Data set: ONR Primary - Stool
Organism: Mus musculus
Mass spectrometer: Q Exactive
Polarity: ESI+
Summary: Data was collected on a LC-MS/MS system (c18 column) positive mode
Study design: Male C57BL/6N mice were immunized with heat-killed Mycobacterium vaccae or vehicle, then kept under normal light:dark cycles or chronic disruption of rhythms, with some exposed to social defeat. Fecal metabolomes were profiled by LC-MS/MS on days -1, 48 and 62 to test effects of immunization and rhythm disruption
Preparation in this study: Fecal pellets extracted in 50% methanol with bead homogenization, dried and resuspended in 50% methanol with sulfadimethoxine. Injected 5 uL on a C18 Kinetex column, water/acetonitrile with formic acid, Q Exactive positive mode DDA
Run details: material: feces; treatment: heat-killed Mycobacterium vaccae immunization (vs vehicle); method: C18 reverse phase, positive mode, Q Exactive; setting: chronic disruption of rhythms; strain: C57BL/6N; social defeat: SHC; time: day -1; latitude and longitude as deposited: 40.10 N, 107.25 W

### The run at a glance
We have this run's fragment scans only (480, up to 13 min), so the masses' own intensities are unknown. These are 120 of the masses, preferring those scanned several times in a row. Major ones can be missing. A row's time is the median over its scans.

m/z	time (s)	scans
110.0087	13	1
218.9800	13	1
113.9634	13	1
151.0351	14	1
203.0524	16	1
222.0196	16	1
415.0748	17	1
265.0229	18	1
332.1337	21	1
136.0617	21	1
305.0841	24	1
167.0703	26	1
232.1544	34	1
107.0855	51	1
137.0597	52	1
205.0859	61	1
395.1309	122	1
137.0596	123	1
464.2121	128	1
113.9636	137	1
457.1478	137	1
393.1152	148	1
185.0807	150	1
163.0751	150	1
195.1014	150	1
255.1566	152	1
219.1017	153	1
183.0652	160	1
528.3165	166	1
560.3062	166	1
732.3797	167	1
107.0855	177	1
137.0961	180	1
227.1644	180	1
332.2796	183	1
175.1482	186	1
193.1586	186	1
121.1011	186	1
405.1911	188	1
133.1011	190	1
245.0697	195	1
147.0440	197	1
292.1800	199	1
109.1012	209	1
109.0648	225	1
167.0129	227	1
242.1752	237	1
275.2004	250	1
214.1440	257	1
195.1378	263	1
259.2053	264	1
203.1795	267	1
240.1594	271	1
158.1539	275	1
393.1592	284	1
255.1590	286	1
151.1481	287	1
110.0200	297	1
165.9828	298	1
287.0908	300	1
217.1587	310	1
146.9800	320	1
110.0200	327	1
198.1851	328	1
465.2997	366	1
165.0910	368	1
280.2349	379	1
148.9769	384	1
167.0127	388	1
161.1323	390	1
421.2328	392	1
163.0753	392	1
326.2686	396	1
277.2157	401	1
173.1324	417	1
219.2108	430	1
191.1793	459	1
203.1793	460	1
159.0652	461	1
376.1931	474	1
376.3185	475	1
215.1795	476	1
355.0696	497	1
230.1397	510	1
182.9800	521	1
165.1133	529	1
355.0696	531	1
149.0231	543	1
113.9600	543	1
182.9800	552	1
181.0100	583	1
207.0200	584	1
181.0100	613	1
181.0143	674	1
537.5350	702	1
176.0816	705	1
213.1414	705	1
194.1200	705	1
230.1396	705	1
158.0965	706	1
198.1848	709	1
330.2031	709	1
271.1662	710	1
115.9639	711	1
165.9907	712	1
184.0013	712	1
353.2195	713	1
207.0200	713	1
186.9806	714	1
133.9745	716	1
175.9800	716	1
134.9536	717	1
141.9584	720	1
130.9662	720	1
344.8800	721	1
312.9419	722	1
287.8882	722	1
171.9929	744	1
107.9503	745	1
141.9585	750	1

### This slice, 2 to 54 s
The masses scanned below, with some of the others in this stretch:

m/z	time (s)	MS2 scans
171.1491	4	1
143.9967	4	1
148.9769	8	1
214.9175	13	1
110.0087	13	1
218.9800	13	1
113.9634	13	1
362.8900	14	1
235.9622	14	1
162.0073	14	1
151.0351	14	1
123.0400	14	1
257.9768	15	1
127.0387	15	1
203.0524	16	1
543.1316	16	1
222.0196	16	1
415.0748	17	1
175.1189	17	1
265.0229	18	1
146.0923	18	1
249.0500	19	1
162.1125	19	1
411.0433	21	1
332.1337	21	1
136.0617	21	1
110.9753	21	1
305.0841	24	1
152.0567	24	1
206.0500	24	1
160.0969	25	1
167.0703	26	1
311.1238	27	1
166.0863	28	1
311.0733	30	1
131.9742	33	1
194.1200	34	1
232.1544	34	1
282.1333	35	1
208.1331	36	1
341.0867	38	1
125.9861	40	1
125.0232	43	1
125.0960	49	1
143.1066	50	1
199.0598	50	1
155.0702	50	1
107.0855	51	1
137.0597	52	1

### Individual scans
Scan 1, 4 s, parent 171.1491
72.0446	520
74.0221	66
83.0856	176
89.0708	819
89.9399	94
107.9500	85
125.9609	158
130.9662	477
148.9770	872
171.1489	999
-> Tentative composition C9H19N2O+.

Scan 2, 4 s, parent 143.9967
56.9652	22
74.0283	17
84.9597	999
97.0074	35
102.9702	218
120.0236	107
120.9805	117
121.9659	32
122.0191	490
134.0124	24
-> Reads as inorganic or metal-containing ion. This scan alone may not settle the call. Confidence 0.78.

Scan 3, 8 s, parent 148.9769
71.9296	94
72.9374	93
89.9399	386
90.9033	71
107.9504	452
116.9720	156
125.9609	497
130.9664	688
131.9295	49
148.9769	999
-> Reads as inorganic or metal-containing ion. Confidence 0.80.

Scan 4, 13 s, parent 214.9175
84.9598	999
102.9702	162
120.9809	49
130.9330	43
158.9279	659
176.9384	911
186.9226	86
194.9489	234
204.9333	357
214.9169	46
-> Reads as inorganic or metal-containing ion. Confidence 0.80.

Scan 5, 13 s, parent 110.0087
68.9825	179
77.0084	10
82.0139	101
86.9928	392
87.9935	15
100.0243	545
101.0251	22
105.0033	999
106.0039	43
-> Likely magnesium adduct ion: MgC3H4NO2+. Confidence 0.96.

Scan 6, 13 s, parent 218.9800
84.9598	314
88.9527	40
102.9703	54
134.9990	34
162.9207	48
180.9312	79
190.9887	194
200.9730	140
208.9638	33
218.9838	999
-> Reads as inorganic or metal-containing ion. Confidence 0.80.

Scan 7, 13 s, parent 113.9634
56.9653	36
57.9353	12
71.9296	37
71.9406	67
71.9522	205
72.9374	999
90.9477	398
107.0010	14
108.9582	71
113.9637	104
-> Reads as inorganic or metal-containing ion. Confidence 0.80.

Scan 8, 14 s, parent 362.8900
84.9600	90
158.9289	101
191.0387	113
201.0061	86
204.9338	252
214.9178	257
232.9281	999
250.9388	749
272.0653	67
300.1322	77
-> Reads as inorganic or metal-containing ion. Confidence 0.80.

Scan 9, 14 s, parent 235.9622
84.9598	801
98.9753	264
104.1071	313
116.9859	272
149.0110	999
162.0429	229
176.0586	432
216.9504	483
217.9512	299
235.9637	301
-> Reads as inorganic or metal-containing ion. This scan alone may not settle the call. Confidence 0.78.

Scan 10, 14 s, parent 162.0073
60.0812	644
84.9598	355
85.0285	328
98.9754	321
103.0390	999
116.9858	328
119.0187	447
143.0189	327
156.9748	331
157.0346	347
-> Reads as inorganic or metal-containing ion. This scan alone may not settle the call. Confidence 0.78.

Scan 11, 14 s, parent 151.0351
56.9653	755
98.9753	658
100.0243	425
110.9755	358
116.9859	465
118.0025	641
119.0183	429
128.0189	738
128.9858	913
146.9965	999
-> Likely magnesium adduct ion: MgC5H7N2O2+. This scan alone may not settle the call. Confidence 0.77.

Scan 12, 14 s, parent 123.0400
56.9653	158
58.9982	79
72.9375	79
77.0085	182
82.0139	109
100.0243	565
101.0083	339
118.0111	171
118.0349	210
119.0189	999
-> Likely magnesium adduct ion: MgC4H7N2O+. Confidence 0.82.

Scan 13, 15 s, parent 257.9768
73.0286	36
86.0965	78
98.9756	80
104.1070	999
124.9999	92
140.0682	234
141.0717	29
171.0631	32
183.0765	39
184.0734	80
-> Formula: undetermined. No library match.

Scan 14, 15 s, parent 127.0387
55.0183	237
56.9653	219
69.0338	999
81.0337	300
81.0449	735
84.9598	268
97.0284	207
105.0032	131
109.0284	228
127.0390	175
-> Ion formula C6H7O3+; adduct and structure open. This scan alone may not settle the call. Confidence 0.98.
Peak assignments:
55.0183 C3H3O+
69.0338 C4H5O+
81.0337 C5H5O+
97.0284 C5H5O2+
109.0284 C6H5O2+
127.0390 C6H7O3+ precursor

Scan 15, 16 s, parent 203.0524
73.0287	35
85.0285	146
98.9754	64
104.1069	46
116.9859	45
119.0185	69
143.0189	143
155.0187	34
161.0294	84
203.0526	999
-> Tentative composition C6H12NaO6+. This scan alone may not settle the call.

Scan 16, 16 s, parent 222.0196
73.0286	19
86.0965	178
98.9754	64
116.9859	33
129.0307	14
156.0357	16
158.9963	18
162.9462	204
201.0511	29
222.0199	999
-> Likely choline sulfate, C[N+](C)(C)CCOS(=O)(=O)[O-] (C5H13NO4S, [M+K]+). Confidence 0.70.
Ranked candidates for C5H13NO4S [M+K]+:
choline sulfate, C[N+](C)(C)CCOS(=O)(=O)[O-]: 0.70
none of these: 0.30
Peak assignments:
73.0286 C3H5O2+
86.0965 C5H12N+
98.9754 H3O4S+
129.0307 C4H10KO2+
162.9462 C2H4KO4S+
222.0199 C5H13KNO4S+ precursor

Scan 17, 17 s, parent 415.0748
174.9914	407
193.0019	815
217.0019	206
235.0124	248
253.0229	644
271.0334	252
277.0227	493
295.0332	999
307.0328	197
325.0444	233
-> Mass differences fit C6H10O5 to 253.0229, C6H12O6 to 235.0124. Formula: undetermined. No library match.

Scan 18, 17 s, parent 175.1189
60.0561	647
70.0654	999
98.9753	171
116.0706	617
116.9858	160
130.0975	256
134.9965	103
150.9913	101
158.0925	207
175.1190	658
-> Formula C6H14N4O2, ion [M+H]+. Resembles Arginine (N=C(N)NCCCC(N)C(=O)O) but not peak for peak; possibly an isomer. Class: Organic acids and derivatives / Carboxylic acids and derivatives.
Peak assignments:
70.0654 C4H8N+
116.0706 C5H10NO2+
130.0975 C5H12N3O+
158.0925 C6H12N3O2+
175.1190 C6H15N4O2+ precursor

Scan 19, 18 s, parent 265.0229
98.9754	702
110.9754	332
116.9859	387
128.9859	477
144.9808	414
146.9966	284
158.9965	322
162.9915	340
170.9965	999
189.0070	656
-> Likely calcium adduct ion: CaC7H13O8+. Confidence 0.97.

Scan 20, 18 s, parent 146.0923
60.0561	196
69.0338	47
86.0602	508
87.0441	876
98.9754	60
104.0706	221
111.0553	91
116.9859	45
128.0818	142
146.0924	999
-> 4-guanidinobutanoic acid, C5H11N3O2, [M+H]+, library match (level 2). SMILES N=C(N)NCCCC(=O)O. Compound class: Organic acids and derivatives > Carboxylic acids and derivatives.
Peak assignments:
69.0338 C4H5O+
86.0602 C4H8NO+
87.0441 C4H7O2+
104.0706 C4H10NO2+
111.0553 C5H7N2O+
128.0818 C5H10N3O+
146.0924 C5H12N3O2+ precursor

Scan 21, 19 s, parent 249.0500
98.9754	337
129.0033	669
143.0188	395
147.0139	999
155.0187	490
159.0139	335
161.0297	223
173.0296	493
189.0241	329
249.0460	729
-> Formula: undetermined. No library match.

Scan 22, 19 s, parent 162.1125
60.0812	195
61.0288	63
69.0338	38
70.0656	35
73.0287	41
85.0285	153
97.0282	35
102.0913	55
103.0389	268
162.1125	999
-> Ion formula C7H16NO3+; adduct and structure open. Confidence 1.00.
Peak assignments:
60.0812 C3H10N+
61.0288 C2H5O2+
69.0338 C4H5O+
70.0656 C4H8N+
73.0287 C3H5O2+
85.0285 C4H5O2+
102.0913 C5H12NO+
103.0389 C4H7O3+
162.1125 C7H16NO3+ precursor

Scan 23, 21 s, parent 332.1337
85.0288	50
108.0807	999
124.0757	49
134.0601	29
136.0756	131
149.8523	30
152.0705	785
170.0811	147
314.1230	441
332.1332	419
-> Ion formula C14H22NO8+; adduct and structure open. Confidence 1.00. Class: Pyridines and derivatives.
Peak assignments:
85.0288 C4H5O2+
108.0807 C7H10N+
124.0757 C7H10NO+
136.0756 C8H10NO+
152.0705 C8H10NO2+
170.0811 C8H12NO3+
314.1230 C14H20NO7+
332.1332 C14H22NO8+ precursor

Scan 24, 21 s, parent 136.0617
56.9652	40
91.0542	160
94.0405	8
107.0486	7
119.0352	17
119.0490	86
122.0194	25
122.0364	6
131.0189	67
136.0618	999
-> Ion formula C5H6N5+; adduct and structure open. This scan alone may not settle the call.

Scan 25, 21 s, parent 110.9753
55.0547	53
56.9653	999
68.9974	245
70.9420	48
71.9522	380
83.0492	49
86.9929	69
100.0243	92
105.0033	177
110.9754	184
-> Likely calcium adduct ion: CaC3H3O2+. Confidence 0.53.

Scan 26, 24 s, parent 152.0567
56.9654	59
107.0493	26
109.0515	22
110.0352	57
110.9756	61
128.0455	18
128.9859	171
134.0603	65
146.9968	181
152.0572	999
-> Ion formula C5H6N5O+; adduct and structure open.

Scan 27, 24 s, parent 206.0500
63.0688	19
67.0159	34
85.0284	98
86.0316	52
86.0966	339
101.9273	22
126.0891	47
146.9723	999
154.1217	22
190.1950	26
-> By mass alone: 86.0966 C5H12N+, 85.0284 C4H5O2+. Formula: undetermined. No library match.

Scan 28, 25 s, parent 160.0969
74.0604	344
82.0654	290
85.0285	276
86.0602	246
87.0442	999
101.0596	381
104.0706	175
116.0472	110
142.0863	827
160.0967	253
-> Likely formula C7H13NO3 ([M+H]+, ion C7H14NO3+). Confidence 0.80.
Peak assignments:
74.0604 C3H8NO+
82.0654 C5H8N+
85.0285 C4H5O2+
86.0602 C4H8NO+
87.0442 C4H7O2+
101.0596 C5H9O2+
104.0706 C4H10NO2+
142.0863 C7H12NO2+
160.0967 C7H14NO3+ precursor

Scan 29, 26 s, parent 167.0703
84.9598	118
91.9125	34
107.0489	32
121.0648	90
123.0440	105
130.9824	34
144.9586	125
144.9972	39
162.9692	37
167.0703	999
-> Likely formula C9H10O3 ([M+H]+, ion C9H11O3+).

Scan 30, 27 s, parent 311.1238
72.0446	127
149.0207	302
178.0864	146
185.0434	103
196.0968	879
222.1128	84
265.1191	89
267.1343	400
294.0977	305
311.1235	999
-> Likely formula C14H18N2O6 ([M+H]+, ion C14H19N2O6+). Confidence 0.74.
Peak assignments:
72.0446 C3H6NO+
178.0864 C10H12NO2+
196.0968 C10H14NO3+
222.1128 C12H16NO3+
265.1191 C13H17N2O4+
267.1343 C13H19N2O4+
294.0977 C14H16NO6+
311.1235 C14H19N2O6+ precursor

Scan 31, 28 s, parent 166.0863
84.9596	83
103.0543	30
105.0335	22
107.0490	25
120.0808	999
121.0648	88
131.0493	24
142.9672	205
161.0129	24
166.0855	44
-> Ion formula C9H12NO2+; adduct and structure open. Confidence 1.00. Class: Carboxylic acids and derivatives.
Peak assignments:
120.0808 C8H10N+
121.0648 C8H9O+
166.0855 C9H12NO2+ precursor

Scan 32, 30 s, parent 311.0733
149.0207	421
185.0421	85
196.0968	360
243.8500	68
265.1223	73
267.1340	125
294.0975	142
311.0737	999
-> Tentatively Cc1occc(=O)c1OC1OC(CO)C(O)C(O)C1O or a related isomer (C12H16O8, [M+Na]+).

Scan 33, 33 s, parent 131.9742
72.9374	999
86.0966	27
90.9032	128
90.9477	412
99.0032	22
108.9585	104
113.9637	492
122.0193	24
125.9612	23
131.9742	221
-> Reads as inorganic or metal-containing ion. Confidence 0.80.

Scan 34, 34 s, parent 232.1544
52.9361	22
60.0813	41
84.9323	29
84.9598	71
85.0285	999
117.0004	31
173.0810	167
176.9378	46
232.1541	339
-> [M+H]+ of CAR 4:0, C11H21NO4 (rule-based lipid annotation). The spectrum gives chain length, not branching or attachment site.
Peak assignments:
60.0813 C3H10N+
85.0285 C4H5O2+
173.0810 C8H13O4+
232.1541 C11H22NO4+ precursor

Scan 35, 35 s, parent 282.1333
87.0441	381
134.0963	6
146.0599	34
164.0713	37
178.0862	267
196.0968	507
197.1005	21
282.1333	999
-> Tentatively Sanfetrinem, COC1CCCC2C1=C(C(=O)O)N1C(=O)C(C(C)O)C21 (C14H19NO5, [M+H]+). Confidence 0.52.
Ranked candidates for C14H19NO5 [M+H]+:
Sanfetrinem, COC1CCCC2C1=C(C(=O)O)N1C(=O)C(C(C)O)C21: 0.52
COC1CCC2C(=C(C(=O)O)N3C(=O)C(C(C)O)C23)C1: 0.08
none of these: 0.40
Peak assignments:
87.0441 C4H7O2+
146.0599 C9H8NO+
164.0713 C9H10NO2+
178.0862 C10H12NO2+
196.0968 C10H14NO3+
282.1333 C14H20NO5+ precursor

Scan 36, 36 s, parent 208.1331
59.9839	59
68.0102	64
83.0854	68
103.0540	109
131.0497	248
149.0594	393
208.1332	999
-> Ion formula C12H18NO2+; adduct and structure open. Confidence 1.00.
Peak assignments:
83.0854 C6H11+
103.0540 C8H7+
131.0497 C9H7O+
149.0594 C9H9O2+
208.1332 C12H18NO2+ precursor

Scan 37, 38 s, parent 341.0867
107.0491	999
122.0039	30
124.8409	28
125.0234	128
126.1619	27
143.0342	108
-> Ion formula C15H17O9+; adduct and structure open. Confidence 0.93.
Peak assignments:
107.0491 C7H7O+
125.0234 C6H5O3+
143.0342 C6H7O4+

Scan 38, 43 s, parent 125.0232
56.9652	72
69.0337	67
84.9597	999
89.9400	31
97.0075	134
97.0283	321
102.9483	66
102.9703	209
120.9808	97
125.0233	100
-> Tentative composition C6H5O3+. Much of the strong signal is not assigned to this ion.

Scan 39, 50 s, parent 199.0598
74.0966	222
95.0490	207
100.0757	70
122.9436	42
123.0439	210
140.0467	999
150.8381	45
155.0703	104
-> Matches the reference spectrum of Syringic acid. Formula C9H10O5, ion [M+H]+, structure COc1cc(C(=O)O)cc(OC)c1O. Regioisomers cannot be ruled out by MS2. Compound class: Benzenoids > Benzene and substituted derivatives.
Peak assignments:
95.0490 C6H7O+
123.0439 C7H7O2+
140.0467 C7H8O3+•
155.0703 C8H11O3+

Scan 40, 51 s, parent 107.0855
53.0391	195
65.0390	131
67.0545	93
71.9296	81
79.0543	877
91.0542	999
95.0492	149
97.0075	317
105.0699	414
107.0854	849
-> Ion formula C8H11+; adduct and structure open. Confidence 1.00.
Peak assignments:
53.0391 C4H5+
65.0390 C5H5+
67.0545 C5H7+
79.0543 C6H7+
91.0542 C7H7+
107.0854 C8H11+ precursor

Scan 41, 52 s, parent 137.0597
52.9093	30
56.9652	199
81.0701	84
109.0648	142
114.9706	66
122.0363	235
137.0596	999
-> Ion formula C8H9O2+; adduct and structure open. Confidence 1.00.
Peak assignments:
81.0701 C6H9+
109.0648 C7H9O+
122.0363 C7H6O2+•
137.0596 C8H9O2+ precursor

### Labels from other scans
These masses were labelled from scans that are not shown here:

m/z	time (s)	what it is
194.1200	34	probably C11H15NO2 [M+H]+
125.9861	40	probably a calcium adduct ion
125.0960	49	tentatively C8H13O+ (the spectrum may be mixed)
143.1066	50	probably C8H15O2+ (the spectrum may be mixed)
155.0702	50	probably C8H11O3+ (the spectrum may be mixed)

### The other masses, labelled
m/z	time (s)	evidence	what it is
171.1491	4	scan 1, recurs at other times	tentatively C9H19N2O+ (perhaps background, or a peak's tail)
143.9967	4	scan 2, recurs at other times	probably an inorganic or metal-containing ion (perhaps background, or a peak's tail)
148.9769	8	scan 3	probably an inorganic or metal-containing ion
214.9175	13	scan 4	probably an inorganic or metal-containing ion
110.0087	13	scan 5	probably a magnesium adduct ion
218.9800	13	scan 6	probably an inorganic or metal-containing ion
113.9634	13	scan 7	probably an inorganic or metal-containing ion
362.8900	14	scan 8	probably an inorganic or metal-containing ion
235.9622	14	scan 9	probably an inorganic or metal-containing ion
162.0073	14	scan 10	probably an inorganic or metal-containing ion
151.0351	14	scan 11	probably a magnesium adduct ion
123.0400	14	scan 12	probably a magnesium adduct ion
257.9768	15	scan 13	unlabelled
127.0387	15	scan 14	probably C6H7O3+
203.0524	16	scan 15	tentatively C6H12NaO6+
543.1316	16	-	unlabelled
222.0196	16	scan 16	likely choline sulfate, C5H13NO4S [M+K]+
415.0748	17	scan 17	unlabelled
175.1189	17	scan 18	tentatively Arginine or an isomer, C6H14N4O2 [M+H]+
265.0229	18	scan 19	probably a calcium adduct ion
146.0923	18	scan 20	putatively 4-guanidinobutanoic acid, C5H11N3O2 [M+H]+
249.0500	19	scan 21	unlabelled
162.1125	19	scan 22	C7H16NO3+
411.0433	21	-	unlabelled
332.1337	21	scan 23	C14H22NO8+
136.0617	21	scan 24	probably C5H6N5+
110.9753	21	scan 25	probably a calcium adduct ion
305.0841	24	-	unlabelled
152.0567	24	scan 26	probably C5H6N5O+
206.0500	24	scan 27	unlabelled
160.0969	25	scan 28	probably C7H13NO3 [M+H]+
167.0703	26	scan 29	probably C9H10O3 [M+H]+
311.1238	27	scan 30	probably C14H18N2O6 [M+H]+
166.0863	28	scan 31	C9H12NO2+
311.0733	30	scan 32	tentatively Cc1occc(=O)c1OC1OC(CO)C(O)C(O)C1O or an isomer, C12H16O8 [M+Na]+
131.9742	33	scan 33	probably an inorganic or metal-containing ion
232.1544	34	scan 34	CAR 4:0, C11H21NO4 [M+H]+
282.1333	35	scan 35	tentatively Sanfetrinem, C14H19NO5 [M+H]+
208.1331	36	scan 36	C12H18NO2+
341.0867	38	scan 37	C15H17O9+
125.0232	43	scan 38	tentatively C6H5O3+ (the spectrum may be mixed)
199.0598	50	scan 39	putatively Syringic acid, C9H10O5 [M+H]+
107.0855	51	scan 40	C8H11+
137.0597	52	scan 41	C8H9O2+